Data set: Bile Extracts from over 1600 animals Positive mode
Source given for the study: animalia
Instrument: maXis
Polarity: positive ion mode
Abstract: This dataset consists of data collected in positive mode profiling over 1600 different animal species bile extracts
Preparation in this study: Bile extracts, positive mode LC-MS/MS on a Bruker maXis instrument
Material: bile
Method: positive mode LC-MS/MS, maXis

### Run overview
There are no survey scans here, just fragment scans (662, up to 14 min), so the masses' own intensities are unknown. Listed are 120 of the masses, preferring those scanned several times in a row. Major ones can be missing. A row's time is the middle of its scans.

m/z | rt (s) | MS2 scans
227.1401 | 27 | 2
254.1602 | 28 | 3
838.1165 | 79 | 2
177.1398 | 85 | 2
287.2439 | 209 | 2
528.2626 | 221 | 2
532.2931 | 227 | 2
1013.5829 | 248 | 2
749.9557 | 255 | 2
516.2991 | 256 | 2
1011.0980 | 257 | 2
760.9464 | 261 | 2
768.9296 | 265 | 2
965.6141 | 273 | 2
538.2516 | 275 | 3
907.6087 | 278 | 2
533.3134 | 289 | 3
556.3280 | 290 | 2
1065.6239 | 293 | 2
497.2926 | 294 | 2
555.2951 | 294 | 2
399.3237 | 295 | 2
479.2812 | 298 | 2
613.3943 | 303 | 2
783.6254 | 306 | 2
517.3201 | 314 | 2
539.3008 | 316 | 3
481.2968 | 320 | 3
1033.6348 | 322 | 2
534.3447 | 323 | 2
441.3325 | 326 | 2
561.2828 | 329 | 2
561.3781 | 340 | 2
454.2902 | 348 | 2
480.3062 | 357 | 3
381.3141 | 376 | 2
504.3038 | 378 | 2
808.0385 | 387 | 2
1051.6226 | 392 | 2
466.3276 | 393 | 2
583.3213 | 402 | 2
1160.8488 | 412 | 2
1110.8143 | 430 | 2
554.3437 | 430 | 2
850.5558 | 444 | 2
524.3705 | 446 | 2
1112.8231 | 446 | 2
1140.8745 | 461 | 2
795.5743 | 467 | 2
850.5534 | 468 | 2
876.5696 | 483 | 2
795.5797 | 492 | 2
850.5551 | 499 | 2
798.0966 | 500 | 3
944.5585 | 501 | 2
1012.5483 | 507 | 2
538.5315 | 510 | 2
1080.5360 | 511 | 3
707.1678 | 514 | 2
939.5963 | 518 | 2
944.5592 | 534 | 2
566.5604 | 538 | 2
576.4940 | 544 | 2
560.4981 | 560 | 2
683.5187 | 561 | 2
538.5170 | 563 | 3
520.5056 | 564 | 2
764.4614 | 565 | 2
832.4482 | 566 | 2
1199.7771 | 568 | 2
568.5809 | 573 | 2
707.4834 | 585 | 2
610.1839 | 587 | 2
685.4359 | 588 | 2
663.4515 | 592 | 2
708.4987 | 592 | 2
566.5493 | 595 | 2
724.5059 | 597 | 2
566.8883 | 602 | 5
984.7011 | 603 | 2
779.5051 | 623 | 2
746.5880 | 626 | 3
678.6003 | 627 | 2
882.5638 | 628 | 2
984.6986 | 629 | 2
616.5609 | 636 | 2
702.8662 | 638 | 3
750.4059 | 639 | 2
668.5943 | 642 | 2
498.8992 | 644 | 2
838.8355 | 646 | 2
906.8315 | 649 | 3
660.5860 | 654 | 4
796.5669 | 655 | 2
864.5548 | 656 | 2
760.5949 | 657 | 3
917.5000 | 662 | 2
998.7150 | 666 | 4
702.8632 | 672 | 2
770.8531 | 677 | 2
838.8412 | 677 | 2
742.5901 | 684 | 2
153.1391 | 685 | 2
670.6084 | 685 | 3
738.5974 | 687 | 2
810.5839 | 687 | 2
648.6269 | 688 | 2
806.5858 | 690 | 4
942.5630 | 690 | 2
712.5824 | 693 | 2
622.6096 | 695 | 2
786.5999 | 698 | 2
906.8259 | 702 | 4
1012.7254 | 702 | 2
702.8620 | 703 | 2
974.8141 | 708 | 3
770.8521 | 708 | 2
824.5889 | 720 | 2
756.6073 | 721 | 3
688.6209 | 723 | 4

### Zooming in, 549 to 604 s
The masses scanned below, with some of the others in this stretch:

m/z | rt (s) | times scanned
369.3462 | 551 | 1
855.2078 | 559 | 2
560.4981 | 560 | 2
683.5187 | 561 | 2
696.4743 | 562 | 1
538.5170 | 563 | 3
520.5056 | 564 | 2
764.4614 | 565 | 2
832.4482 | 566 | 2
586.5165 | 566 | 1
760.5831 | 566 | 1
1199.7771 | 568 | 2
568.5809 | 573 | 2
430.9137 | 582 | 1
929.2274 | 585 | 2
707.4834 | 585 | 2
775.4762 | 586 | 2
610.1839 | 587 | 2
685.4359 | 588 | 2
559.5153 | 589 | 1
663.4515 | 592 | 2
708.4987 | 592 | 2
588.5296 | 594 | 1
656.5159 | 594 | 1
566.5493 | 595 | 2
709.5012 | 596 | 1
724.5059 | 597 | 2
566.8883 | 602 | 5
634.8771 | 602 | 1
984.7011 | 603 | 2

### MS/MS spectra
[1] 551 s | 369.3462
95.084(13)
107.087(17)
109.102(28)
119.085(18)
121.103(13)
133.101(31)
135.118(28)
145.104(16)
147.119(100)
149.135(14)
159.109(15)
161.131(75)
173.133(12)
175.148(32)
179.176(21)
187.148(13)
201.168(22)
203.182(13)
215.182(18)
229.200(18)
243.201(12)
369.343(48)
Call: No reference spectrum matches. No formula scored well. Fragments with one fitting formula: 135.118 C10H15+, 133.101 C10H13+, 119.085 C9H11+, 109.102 C8H13+.

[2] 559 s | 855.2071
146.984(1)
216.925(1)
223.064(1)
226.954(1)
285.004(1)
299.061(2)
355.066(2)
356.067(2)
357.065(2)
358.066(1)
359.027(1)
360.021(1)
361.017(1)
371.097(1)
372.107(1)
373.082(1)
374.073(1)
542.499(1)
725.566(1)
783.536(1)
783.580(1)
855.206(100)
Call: Best ion formula, uncertain: C42H40NaO18+. A better scan would help confirm this. Estimated probability 0.78.
Assigned peaks: 299.061 = C9H15O11+; 355.066 = C15H15O10+; 359.027 = C13H11O12+; 372.107 = C16H20O10+•; 373.082 = C24H14NaO3+; 855.206 = C42H40NaO18+ precursor

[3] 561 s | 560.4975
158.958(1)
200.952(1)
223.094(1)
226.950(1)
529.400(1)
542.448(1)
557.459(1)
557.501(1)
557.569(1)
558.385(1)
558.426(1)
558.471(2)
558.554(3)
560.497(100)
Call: Composition C34H67NNaO3+; not identified further. Another ion of the same compound would help confirm this.

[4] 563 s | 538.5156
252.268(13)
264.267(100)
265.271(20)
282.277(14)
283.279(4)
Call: Cer 18:1;O2/16:0, C34H67NO3, [M+H]+; ceramide by its class-specific fragments.
Assigned peaks: 252.268 = C17H34N+; 264.267 = C18H34N+; 282.277 = C18H36NO+

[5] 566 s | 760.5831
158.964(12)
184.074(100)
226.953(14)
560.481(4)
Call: PC 34:1, C42H82NO8P, [M+H]+; phosphatidylcholine by its class-specific fragments.
Assigned peaks: 184.074 = C5H15NO4P+

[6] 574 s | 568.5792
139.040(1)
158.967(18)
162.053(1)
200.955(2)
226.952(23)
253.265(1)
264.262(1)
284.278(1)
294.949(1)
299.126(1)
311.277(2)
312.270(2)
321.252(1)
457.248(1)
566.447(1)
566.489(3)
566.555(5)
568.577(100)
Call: Likely inorganic or metal-containing ion. Estimated probability 0.80.

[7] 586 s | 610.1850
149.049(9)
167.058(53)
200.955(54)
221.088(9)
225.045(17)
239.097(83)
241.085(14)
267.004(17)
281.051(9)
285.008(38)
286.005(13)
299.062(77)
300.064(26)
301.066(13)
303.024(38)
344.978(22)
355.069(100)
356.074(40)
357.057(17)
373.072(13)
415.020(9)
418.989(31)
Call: Likely siloxane background ion. A better scan would help confirm this. Estimated probability 0.93.

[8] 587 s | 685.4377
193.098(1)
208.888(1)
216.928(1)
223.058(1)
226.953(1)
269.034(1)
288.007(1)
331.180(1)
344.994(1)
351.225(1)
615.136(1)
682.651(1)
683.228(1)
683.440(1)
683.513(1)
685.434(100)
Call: Best ion formula, uncertain: C42H63NaO4P+. Another ion of the same compound would help confirm this.

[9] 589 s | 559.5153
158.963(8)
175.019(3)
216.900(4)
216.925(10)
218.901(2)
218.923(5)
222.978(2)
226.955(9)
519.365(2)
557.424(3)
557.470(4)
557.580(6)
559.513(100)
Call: Likely inorganic or metal-containing ion. A better scan would help confirm this. Estimated probability 0.76.

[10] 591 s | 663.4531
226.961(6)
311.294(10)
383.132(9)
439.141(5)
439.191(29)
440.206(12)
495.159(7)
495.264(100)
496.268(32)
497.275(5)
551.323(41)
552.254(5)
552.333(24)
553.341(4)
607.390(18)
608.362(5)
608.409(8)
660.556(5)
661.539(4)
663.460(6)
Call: [M+H]+ of C42H63O4P, probably Tris(2,4-di-tert-butylphenyl)phosphate, CC(C)(C)c1ccc(OP(=O)(Oc2ccc(C(C)(C)C)cc2C(C)(C)C)Oc2ccc(C(C)(C)C)cc2C(C)(C)C)c(C(C)(C)C)c1. Estimated probability 0.78.
Structure candidates for C42H63O4P [M+H]+, most likely first: Tris(2,4-di-tert-butylphenyl)phosphate, CC(C)(C)c1ccc(OP(=O)(Oc2ccc(C(C)(C)C)cc2C(C)(C)C)Oc2ccc(C(C)(C)C)cc2C(C)(C)C)c(C(C)(C)C)c1: 0.78; none of these: 0.22
Assigned peaks: 495.264 = C30H40O4P+; 552.333 = C34H49O4P+•; 553.341 = C34H50O4P+; 607.390 = C38H56O4P+ loss of C4H8; 663.460 = C42H64O4P+ precursor

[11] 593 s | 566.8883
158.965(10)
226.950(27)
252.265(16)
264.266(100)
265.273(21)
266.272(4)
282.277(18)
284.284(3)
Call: Likely salt cluster ion. A better scan would help confirm this. Estimated probability 0.64.

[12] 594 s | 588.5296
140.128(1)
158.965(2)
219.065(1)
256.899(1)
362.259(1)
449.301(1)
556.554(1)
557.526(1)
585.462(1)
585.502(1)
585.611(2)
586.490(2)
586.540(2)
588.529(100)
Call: Composition C36H71NNaO3+; not identified further. Another ion of the same compound would help confirm this.

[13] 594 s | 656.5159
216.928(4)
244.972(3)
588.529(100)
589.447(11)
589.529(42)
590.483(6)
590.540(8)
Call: Likely inorganic or metal-containing ion. Estimated probability 0.80.

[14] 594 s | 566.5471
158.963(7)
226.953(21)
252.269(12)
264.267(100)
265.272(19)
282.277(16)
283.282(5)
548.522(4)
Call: The fragments point to ceramide: Cer 18:1;O2/18:0, C36H71NO3, [M+H]+.
Assigned peaks: 252.269 = C17H34N+; 264.267 = C18H34N+; 282.277 = C18H36NO+

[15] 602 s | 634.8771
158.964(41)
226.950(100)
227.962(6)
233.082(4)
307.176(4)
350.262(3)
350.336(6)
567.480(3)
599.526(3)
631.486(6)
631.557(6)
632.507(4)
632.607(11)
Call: Likely salt cluster ion. A better scan would help confirm this. Estimated probability 0.78.

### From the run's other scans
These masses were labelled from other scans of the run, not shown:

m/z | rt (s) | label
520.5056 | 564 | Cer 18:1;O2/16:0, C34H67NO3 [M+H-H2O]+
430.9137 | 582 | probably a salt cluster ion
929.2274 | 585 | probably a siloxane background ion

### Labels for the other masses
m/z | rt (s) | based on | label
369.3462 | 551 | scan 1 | unassigned
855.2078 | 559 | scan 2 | tentatively C42H40NaO18+
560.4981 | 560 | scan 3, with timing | probably [M+Na]+ of the molecule that gives 538.5170 (Cer 18:1;O2/16:0)
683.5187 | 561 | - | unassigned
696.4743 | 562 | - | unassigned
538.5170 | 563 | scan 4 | Cer 18:1;O2/16:0, C34H67NO3 [M+H]+
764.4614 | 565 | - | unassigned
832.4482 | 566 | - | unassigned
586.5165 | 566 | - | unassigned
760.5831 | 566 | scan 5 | PC 34:1, C42H82NO8P [M+H]+
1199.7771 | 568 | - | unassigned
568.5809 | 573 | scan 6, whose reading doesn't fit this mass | unassigned
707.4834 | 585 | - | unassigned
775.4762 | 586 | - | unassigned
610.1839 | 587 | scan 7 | probably a siloxane background ion
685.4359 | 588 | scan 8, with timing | probably [M+Na]+ of the molecule that gives 663.4515 (likely Tris(2,4-di-tert-butylphenyl)phosphate), usually a lab contaminant
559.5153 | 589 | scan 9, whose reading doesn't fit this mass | unassigned
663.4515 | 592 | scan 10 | likely Tris(2,4-di-tert-butylphenyl)phosphate, C42H63O4P [M+H]+, usually a lab contaminant
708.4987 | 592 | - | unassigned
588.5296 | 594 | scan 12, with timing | probably [M+Na]+ of the molecule that gives 566.5493 (Cer 18:1;O2/18:0)
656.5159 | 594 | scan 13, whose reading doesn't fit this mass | unassigned
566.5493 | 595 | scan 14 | Cer 18:1;O2/18:0, C36H71NO3 [M+H]+
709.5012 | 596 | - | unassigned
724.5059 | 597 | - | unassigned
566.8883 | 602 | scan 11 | probably a salt cluster ion
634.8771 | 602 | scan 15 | probably a salt cluster ion
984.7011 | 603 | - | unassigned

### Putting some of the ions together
- At 563 s, 2 masses probably come from one molecule, Cer 18:1;O2/16:0 (C34H67NO3): 538.5170 [M+H]+ and 560.4981 [M+Na]+.
- At 592 s, 2 masses probably come from one molecule, likely Tris(2,4-di-tert-butylphenyl)phosphate (C42H63O4P), usually a lab contaminant: 663.4515 [M+H]+ and 685.4359 [M+Na]+.
- At 595 s, 2 masses probably come from one molecule, Cer 18:1;O2/18:0 (C36H71NO3): 566.5493 [M+H]+ and 588.5296 [M+Na]+.